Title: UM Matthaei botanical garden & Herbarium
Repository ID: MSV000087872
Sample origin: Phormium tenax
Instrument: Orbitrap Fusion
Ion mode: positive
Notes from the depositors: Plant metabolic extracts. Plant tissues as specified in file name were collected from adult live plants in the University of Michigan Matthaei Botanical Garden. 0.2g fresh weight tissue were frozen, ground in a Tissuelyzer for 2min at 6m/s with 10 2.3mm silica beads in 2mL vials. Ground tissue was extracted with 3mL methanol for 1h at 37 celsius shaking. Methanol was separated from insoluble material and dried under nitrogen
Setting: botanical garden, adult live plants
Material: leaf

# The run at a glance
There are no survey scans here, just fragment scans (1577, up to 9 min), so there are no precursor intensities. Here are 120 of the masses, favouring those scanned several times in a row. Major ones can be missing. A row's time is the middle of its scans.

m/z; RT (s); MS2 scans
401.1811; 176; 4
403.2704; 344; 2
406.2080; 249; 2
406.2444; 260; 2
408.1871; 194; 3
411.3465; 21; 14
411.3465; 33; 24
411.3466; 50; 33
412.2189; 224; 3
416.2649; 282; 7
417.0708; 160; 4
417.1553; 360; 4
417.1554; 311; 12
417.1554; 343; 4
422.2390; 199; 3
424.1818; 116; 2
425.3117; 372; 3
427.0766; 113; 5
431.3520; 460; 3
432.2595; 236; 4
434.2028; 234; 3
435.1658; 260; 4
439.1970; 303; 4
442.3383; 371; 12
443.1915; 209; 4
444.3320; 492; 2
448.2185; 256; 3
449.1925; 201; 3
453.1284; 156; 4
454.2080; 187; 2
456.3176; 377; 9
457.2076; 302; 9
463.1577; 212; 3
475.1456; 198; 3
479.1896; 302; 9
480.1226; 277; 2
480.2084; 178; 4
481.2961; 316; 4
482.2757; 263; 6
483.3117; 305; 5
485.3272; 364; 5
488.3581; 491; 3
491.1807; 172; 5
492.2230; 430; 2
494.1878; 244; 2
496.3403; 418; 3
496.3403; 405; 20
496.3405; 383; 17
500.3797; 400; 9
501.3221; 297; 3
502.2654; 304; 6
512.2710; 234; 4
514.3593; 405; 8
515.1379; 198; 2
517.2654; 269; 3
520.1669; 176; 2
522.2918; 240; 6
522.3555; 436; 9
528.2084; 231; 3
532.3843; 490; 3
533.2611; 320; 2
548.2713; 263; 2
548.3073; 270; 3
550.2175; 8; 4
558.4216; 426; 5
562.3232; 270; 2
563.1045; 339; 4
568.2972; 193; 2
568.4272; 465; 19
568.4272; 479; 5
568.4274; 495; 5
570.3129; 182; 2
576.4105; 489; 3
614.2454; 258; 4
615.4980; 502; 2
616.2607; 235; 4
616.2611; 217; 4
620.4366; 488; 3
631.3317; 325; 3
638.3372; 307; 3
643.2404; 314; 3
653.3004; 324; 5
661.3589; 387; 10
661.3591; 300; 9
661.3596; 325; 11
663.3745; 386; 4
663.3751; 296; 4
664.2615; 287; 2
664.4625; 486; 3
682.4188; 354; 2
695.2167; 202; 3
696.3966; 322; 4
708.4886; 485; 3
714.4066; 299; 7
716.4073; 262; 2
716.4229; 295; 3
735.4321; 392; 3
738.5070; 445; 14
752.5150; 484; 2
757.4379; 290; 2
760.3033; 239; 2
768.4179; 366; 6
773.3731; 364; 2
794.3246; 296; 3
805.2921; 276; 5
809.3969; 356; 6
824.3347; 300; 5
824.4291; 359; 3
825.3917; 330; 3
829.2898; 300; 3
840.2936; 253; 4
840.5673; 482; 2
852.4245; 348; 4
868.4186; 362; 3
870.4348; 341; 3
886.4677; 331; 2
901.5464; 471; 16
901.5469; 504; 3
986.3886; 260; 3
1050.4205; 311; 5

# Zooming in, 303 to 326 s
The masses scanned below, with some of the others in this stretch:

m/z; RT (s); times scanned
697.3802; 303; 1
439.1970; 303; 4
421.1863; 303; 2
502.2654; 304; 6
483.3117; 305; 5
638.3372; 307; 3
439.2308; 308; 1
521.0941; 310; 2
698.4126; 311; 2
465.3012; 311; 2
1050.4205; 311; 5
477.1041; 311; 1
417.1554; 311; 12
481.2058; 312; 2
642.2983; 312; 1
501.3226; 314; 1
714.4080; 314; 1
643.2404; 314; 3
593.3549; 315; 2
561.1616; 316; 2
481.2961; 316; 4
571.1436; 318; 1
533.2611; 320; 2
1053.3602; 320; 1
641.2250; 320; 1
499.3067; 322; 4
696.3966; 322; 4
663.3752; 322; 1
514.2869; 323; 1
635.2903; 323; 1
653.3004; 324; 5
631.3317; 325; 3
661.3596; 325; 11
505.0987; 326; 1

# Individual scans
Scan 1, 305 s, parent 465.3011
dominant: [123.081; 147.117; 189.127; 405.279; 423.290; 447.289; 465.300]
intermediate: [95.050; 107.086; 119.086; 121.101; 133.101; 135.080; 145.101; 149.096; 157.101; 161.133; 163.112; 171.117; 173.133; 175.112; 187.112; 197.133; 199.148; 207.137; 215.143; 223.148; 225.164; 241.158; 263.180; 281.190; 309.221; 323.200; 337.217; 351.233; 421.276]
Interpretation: The ion is C30H41O4+. Possibly formed in the source. Confidence 1.00.
Annotated peaks:
  465.300 precursor
  447.289 C30H39O3+ (loss of H2O)
  423.290 C28H39O3+ (loss of C2H2O)
  405.279 C28H37O2+ (loss of C2H4O2)
  351.233 C24H31O2+ (loss of C6H10O2)
  337.217 C23H29O2+ (loss of C7H12O2)
  323.200 C22H27O2+ (loss of C8H14O2)
  309.221 C22H29O+ (loss of C8H12O3)
  281.190 C20H25O+ (loss of C10H16O3)
  263.180 C20H23+
  241.158 C17H21O+
  225.164 C17H21+
  223.148 C17H19+
  215.143 C15H19O+
  199.148 C15H19+
  197.133 C15H17+
  189.127 C13H17O+
  187.112 C13H15O+
  175.112 C12H15O+
  173.133 C13H17+
  171.117 C13H15+
  163.112 C11H15O+
  161.133 C12H17+
  157.101 C12H13+
  149.096 C10H13O+
  147.117 C11H15+
  145.101 C11H13+
  135.080 C9H11O+
  133.101 C10H13+
  123.081 C8H11O+
  121.101 C9H13+
  119.086 C9H11+
  107.086 C8H11+
  95.050 C6H7O+

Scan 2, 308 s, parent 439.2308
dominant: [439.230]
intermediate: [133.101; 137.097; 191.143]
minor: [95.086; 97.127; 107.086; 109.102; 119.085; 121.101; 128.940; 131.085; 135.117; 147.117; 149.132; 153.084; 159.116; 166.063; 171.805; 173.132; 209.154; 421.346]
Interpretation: Likely formula C21H36O8 ([M+Na]+, ion C21H36NaO8+). Confidence 0.90.
Annotated peaks:
  439.230 precursor
  209.154 C13H21O2+
  191.143 C13H19O+
  173.132 C13H17+
  159.116 C12H15+
  149.132 C11H17+
  147.117 C11H15+
  137.097 C9H13O+
  135.117 C10H15+
  133.101 C10H13+
  131.085 C10H11+
  121.101 C9H13+
  119.085 C9H11+
  109.102 C8H13+
  107.086 C8H11+
  95.086 C7H11+

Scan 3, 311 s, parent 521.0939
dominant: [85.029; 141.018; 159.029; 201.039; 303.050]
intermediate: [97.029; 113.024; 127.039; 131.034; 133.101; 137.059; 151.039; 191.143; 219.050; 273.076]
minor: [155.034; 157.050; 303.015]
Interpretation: The ion is C23H21O14+. Confidence 1.00.
Annotated peaks:
  303.050 C15H11O7+
  273.076 C15H13O5+
  219.050 C8H11O7+
  201.039 C8H9O6+
  159.029 C6H7O5+
  157.050 C7H9O4+
  155.034 C7H7O4+
  151.039 C8H7O3+
  141.018 C6H5O4+
  137.059 C8H9O2+
  133.101 C10H13+
  131.034 C5H7O4+
  127.039 C6H7O3+
  113.024 C5H5O3+
  97.029 C5H5O2+
  85.029 C4H5O2+

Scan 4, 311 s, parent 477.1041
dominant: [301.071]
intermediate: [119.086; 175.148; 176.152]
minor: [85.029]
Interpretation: Tentatively Rhamnocitrin 3-glucuronide, COc1cc(O)c2c(=O)c(OC3OC(C(=O)O)C(O)C(O)C3O)c(-c3ccc(O)cc3)oc2c1 or a related isomer (C22H20O12, [M+H]+). Confidence 0.51.
Chance of each structure for C22H20O12 [M+H]+:
  0.06 Rhamnocitrin 3-glucuronide, COc1cc(O)c2c(=O)c(OC3OC(C(=O)O)C(O)C(O)C3O)c(-c3ccc(O)cc3)oc2c1
  0.04 Cc1c(O)cc(O)c2c(=O)c(OC3OC(C(=O)O)C(O)C(O)C3O)c(-c3ccc(O)cc3)oc12 (in silico)
  0.90 none of these
Annotated peaks:
  301.071 C16H13O6+ (loss of C6H8O6)
  119.086 C9H11+
  85.029 C4H5O2+

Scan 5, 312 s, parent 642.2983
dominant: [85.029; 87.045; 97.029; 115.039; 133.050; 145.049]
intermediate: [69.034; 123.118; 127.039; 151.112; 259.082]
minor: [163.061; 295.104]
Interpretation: Likely formula C27H44O16 ([M+NH4]+, ion C27H48NO16+). Confidence 0.98.
Annotated peaks:
  259.082 C11H15O7+
  163.061 C6H11O5+
  151.112 C10H15O+
  145.049 C6H9O4+
  133.050 C5H9O4+
  127.039 C6H7O3+
  123.118 C9H15+
  115.039 C5H7O3+
  97.029 C5H5O2+
  87.045 C4H7O2+
  85.029 C4H5O2+
  69.034 C4H5O+

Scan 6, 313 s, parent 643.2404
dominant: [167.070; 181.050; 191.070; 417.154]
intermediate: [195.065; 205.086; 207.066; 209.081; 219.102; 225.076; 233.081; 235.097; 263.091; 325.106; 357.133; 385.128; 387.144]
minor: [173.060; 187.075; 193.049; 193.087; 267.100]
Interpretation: [M+H]+, C33H38O13, COc1cc(C(=O)C(CO)Oc2c(OC)cc(C3OCC4C(c5cc(OC)c(O)c(OC)c5)OCC34)cc2OC)cc(OC)c1O, HDPP-syringaresinol [level 2].
Annotated peaks:
  417.154 C22H25O8+
  385.128 C21H21O7+
  357.133 C20H21O6+
  263.091 C14H15O5+
  235.097 C13H15O4+
  233.081 C13H13O4+
  225.076 C11H13O5+
  219.102 C13H15O3+
  209.081 C11H13O4+
  207.066 C11H11O4+
  205.086 C12H13O3+
  195.065 C10H11O4+
  193.087 C11H13O3+
  193.049 C10H9O4+
  191.070 C11H11O3+
  187.075 C12H11O2+
  181.050 C9H9O4+
  173.060 C11H9O2+
  167.070 C9H11O3+

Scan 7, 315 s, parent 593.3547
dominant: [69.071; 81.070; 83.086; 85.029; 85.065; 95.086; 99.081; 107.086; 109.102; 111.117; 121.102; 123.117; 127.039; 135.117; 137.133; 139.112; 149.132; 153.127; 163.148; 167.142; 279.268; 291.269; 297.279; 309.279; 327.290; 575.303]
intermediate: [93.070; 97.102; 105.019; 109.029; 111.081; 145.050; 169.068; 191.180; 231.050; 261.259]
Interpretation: Likely formula C29H52O12 ([M+H]+, ion C29H53O12+). Confidence 0.73.
Annotated peaks:
  327.290 C20H39O3+
  309.279 C20H37O2+
  297.279 C19H37O2+
  291.269 C20H35O+
  279.268 C19H35O+
  261.259 C19H33+
  231.050 C9H11O7+
  191.180 C14H23+
  167.142 C11H19O+
  163.148 C12H19+
  153.127 C10H17O+
  149.132 C11H17+
  145.050 C6H9O4+
  139.112 C9H15O+
  137.133 C10H17+
  135.117 C10H15+
  127.039 C6H7O3+
  123.117 C9H15+
  121.102 C9H13+
  111.117 C8H15+
  111.081 C7H11O+
  109.102 C8H13+
  109.029 C6H5O2+
  107.086 C8H11+
  105.019 C3H5O4+
  99.081 C6H11O+
  97.102 C7H13+
  95.086 C7H11+
  93.070 C7H9+
  85.065 C5H9O+
  85.029 C4H5O2+
  83.086 C6H11+
  81.070 C6H9+
  69.071 C5H9+

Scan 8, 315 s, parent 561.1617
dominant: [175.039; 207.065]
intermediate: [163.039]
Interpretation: The ion is C27H29O13+. Confidence 1.00. Class: Organooxygen compounds.
Annotated peaks:
  207.065 C11H11O4+
  175.039 C10H7O3+
  163.039 C9H7O3+

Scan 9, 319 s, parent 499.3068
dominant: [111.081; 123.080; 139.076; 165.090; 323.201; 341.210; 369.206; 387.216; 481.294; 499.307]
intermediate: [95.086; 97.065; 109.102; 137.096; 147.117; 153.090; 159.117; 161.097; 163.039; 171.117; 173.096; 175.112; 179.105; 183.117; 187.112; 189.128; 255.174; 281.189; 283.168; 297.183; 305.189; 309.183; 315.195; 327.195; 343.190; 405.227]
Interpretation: The ion is C30H43O6+. Confidence 1.00.
Annotated peaks:
  499.307 precursor
  481.294 C30H41O5+ (loss of H2O)
  405.227 C23H33O6+ (loss of C7H10)
  387.216 C23H31O5+ (loss of C7H12O)
  369.206 C23H29O4+ (loss of C7H14O2)
  343.190 C21H27O4+ (loss of C9H16O2)
  341.210 C22H29O3+ (loss of C8H14O3)
  327.195 C21H27O3+ (loss of C9H16O3)
  323.201 C22H27O2+ (loss of C8H16O4)
  315.195 C20H27O3+ (loss of C10H16O3)
  305.189 C22H25O+ (loss of C8H18O5)
  255.174 C18H23O+
  189.128 C13H17O+
  187.112 C13H15O+
  183.117 C14H15+
  175.112 C12H15O+
  173.096 C12H13O+
  171.117 C13H15+
  165.090 C10H13O2+
  163.039 C9H7O3+
  161.097 C11H13O+
  159.117 C12H15+
  147.117 C11H15+
  139.076 C8H11O2+
  137.096 C9H13O+
  123.080 C8H11O+
  111.081 C7H11O+
  109.102 C8H13+
  97.065 C6H9O+
  95.086 C7H11+

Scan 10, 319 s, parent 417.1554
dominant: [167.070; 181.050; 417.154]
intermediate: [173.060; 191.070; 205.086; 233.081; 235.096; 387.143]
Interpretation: The ion is C22H25O8+. Confidence 1.00. Class: Furanoid lignans.
Annotated peaks:
  417.154 precursor
  387.143 C21H23O7+ (loss of CH2O)
  235.096 C13H15O4+ (loss of C9H10O4)
  233.081 C13H13O4+ (loss of C9H12O4)
  205.086 C12H13O3+
  191.070 C11H11O3+
  181.050 C9H9O4+
  173.060 C11H9O2+
  167.070 C9H11O3+

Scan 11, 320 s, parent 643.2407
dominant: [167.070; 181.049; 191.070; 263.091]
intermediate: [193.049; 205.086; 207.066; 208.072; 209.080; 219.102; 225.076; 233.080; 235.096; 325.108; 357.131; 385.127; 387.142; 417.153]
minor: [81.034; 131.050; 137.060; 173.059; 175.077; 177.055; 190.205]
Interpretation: Likely formula C33H38O13 ([M+H]+, ion C33H39O13+). Confidence 0.86. Class: Furanoid lignans.
Annotated peaks:
  417.153 C22H25O8+
  385.127 C21H21O7+
  325.108 C19H17O5+
  263.091 C14H15O5+
  235.096 C13H15O4+
  233.080 C13H13O4+
  225.076 C11H13O5+
  219.102 C13H15O3+
  209.080 C11H13O4+
  207.066 C11H11O4+
  205.086 C12H13O3+
  193.049 C10H9O4+
  191.070 C11H11O3+
  181.049 C9H9O4+
  177.055 C10H9O3+
  173.059 C11H9O2+
  167.070 C9H11O3+
  137.060 C8H9O2+
  131.050 C9H7O+
  81.034 C5H5O+

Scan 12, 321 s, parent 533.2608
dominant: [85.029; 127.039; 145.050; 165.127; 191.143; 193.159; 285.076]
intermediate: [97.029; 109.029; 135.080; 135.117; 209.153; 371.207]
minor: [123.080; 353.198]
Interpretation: The ion is C25H41O12+. Confidence 0.98.
Annotated peaks:
  371.207 C19H31O7+ (loss of C6H10O5)
  285.076 C16H13O5+
  209.153 C13H21O2+
  193.159 C13H21O+
  191.143 C13H19O+
  165.127 C11H17O+
  145.050 C6H9O4+
  135.117 C10H15+
  135.080 C9H11O+
  127.039 C6H7O3+
  123.080 C8H11O+
  109.029 C6H5O2+
  97.029 C5H5O2+
  85.029 C4H5O2+

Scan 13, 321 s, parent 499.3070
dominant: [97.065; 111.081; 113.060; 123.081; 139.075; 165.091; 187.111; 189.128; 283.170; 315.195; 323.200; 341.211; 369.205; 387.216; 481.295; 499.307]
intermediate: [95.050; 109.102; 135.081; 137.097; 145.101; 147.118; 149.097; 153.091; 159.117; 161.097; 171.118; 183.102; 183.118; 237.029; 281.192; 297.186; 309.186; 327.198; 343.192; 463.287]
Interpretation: The ion is C30H43O6+. Confidence 1.00.
Annotated peaks:
  499.307 precursor
  481.295 C30H41O5+ (loss of H2O)
  387.216 C23H31O5+ (loss of C7H12O)
  369.205 C23H29O4+ (loss of C7H14O2)
  343.192 C21H27O4+ (loss of C9H16O2)
  341.211 C22H29O3+ (loss of C8H14O3)
  323.200 C22H27O2+ (loss of C8H16O4)
  315.195 C20H27O3+ (loss of C10H16O3)
  309.186 C21H25O2+ (loss of C9H18O4)
  297.186 C20H25O2+
  283.170 C19H23O2+
  189.128 C13H17O+
  187.111 C13H15O+
  183.118 C14H15+
  183.102 C10H15O3+
  171.118 C13H15+
  165.091 C10H13O2+
  161.097 C11H13O+
  159.117 C12H15+
  153.091 C9H13O2+
  149.097 C10H13O+
  147.118 C11H15+
  145.101 C11H13+
  139.075 C8H11O2+
  137.097 C9H13O+
  135.081 C9H11O+
  123.081 C8H11O+
  113.060 C6H9O2+
  111.081 C7H11O+
  109.102 C8H13+
  97.065 C6H9O+
  95.050 C6H7O+

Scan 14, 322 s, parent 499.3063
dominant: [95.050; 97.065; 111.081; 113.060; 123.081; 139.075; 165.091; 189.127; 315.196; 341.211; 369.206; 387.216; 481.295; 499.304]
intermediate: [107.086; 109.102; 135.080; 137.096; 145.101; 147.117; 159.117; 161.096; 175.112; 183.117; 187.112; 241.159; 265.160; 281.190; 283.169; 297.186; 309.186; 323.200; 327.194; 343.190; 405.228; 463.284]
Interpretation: The ion is C30H43O6+. Confidence 1.00. Class: Steroids and steroid derivatives.
Annotated peaks:
  499.304 precursor
  481.295 C30H41O5+ (loss of H2O)
  463.284 C30H39O4+ (loss of 2 H2O)
  405.228 C23H33O6+ (loss of C7H10)
  387.216 C23H31O5+ (loss of C7H12O)
  369.206 C23H29O4+ (loss of C7H14O2)
  343.190 C21H27O4+ (loss of C9H16O2)
  341.211 C22H29O3+ (loss of C8H14O3)
  327.194 C21H27O3+ (loss of C9H16O3)
  323.200 C22H27O2+ (loss of C8H16O4)
  315.196 C20H27O3+ (loss of C10H16O3)
  309.186 C21H25O2+ (loss of C9H18O4)
  297.186 C20H25O2+
  283.169 C19H23O2+
  281.190 C20H25O+
  265.160 C19H21O+
  241.159 C17H21O+
  189.127 C13H17O+
  187.112 C13H15O+
  183.117 C14H15+
  175.112 C12H15O+
  165.091 C10H13O2+
  161.096 C11H13O+
  159.117 C12H15+
  147.117 C11H15+
  145.101 C11H13+
  139.075 C8H11O2+
  137.096 C9H13O+
  135.080 C9H11O+
  123.081 C8H11O+
  113.060 C6H9O2+
  111.081 C7H11O+
  109.102 C8H13+
  107.086 C8H11+
  97.065 C6H9O+
  95.050 C6H7O+

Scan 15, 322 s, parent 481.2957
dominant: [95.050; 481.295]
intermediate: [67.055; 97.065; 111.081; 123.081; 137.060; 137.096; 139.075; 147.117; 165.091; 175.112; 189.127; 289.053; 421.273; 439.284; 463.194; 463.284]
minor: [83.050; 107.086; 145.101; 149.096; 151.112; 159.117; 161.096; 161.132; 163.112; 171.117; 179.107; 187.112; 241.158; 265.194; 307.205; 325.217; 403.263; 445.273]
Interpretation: The ion is C30H41O5+. Confidence 1.00. Class: Steroids and steroid derivatives.
Annotated peaks:
  481.295 precursor
  463.284 C30H39O4+ (loss of H2O)
  445.273 C30H37O3+ (loss of 2 H2O)
  439.284 C28H39O4+ (loss of C2H2O)
  421.273 C28H37O3+ (loss of C2H4O2)
  403.263 C28H35O2+ (loss of C2H6O3)
  325.217 C22H29O2+ (loss of C8H12O3)
  307.205 C22H27O+ (loss of C8H14O4)
  265.194 C20H25+
  241.158 C17H21O+
  189.127 C13H17O+
  187.112 C13H15O+
  179.107 C11H15O2+
  175.112 C12H15O+
  171.117 C13H15+
  165.091 C10H13O2+
  163.112 C11H15O+
  161.132 C12H17+
  161.096 C11H13O+
  159.117 C12H15+
  151.112 C10H15O+
  149.096 C10H13O+
  147.117 C11H15+
  145.101 C11H13+
  139.075 C8H11O2+
  137.096 C9H13O+
  137.060 C8H9O2+
  123.081 C8H11O+
  111.081 C7H11O+
  107.086 C8H11+
  97.065 C6H9O+
  95.050 C6H7O+
  83.050 C5H7O+
  67.055 C5H7+

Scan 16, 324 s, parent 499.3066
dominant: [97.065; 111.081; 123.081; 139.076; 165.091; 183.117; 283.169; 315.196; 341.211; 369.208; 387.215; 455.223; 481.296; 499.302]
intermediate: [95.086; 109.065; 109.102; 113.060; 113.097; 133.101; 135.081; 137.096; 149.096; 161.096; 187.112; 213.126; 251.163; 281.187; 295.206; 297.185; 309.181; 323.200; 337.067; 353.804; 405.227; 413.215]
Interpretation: The ion is C30H43O6+. Confidence 1.00. Class: Steroids and steroid derivatives.
Annotated peaks:
  499.302 precursor
  481.296 C30H41O5+ (loss of H2O)
  405.227 C23H33O6+ (loss of C7H10)
  369.208 C23H29O4+ (loss of C7H14O2)
  341.211 C22H29O3+ (loss of C8H14O3)
  323.200 C22H27O2+ (loss of C8H16O4)
  315.196 C20H27O3+ (loss of C10H16O3)
  297.185 C20H25O2+
  295.206 C21H27O+
  283.169 C19H23O2+
  187.112 C13H15O+
  183.117 C14H15+
  165.091 C10H13O2+
  161.096 C11H13O+
  149.096 C10H13O+
  139.076 C8H11O2+
  137.096 C9H13O+
  135.081 C9H11O+
  133.101 C10H13+
  123.081 C8H11O+
  113.097 C7H13O+
  113.060 C6H9O2+
  111.081 C7H11O+
  109.102 C8H13+
  109.065 C7H9O+
  97.065 C6H9O+
  95.086 C7H11+

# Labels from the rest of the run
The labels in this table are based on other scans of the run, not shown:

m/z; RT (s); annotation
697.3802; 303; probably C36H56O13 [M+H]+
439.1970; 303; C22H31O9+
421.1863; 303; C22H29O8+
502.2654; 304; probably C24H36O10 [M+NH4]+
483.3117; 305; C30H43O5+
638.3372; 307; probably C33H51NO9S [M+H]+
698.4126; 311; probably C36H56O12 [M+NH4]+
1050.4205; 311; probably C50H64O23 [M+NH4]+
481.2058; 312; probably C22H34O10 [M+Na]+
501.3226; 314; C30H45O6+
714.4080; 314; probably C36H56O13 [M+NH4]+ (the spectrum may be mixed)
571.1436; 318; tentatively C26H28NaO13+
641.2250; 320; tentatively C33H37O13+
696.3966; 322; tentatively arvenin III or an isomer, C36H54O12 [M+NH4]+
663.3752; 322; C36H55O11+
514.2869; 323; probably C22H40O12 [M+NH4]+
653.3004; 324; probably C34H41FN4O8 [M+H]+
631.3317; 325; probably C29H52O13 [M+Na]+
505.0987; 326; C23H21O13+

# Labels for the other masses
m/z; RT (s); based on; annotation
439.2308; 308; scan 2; probably C21H36O8 [M+Na]+
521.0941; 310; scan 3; C23H21O14+
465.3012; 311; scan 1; C30H41O4+
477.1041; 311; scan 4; tentatively Rhamnocitrin 3-glucuronide or an isomer, C22H20O12 [M+H]+
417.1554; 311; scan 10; C22H25O8+
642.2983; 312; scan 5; probably C27H44O16 [M+NH4]+
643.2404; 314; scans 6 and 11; putatively HDPP-syringaresinol, C33H38O13 [M+H]+
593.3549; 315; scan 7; probably C29H52O12 [M+H]+
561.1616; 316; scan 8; C27H29O13+
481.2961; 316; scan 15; C30H41O5+
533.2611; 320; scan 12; C25H41O12+
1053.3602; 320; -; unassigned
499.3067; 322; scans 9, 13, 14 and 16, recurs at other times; C30H43O6+ (perhaps background, or a peak's tail)
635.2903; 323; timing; probably [M+H-H2O]+ of the molecule that gives 653.3004 (C34H41FN4O8)
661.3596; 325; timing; probably [M+H-H2O]+ of the molecule that gives 696.3966 (tentatively arvenin III or an isomer)

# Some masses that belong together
- At 322 s, 2 masses probably come from one molecule, tentatively arvenin III or an isomer (C36H54O12): 696.3966 [M+NH4]+ and 661.3596 [M+H-H2O]+.
- At 324 s, 2 masses probably come from one molecule, C34H41FN4O8: 653.3004 [M+H]+ and 635.2903 [M+H-H2O]+.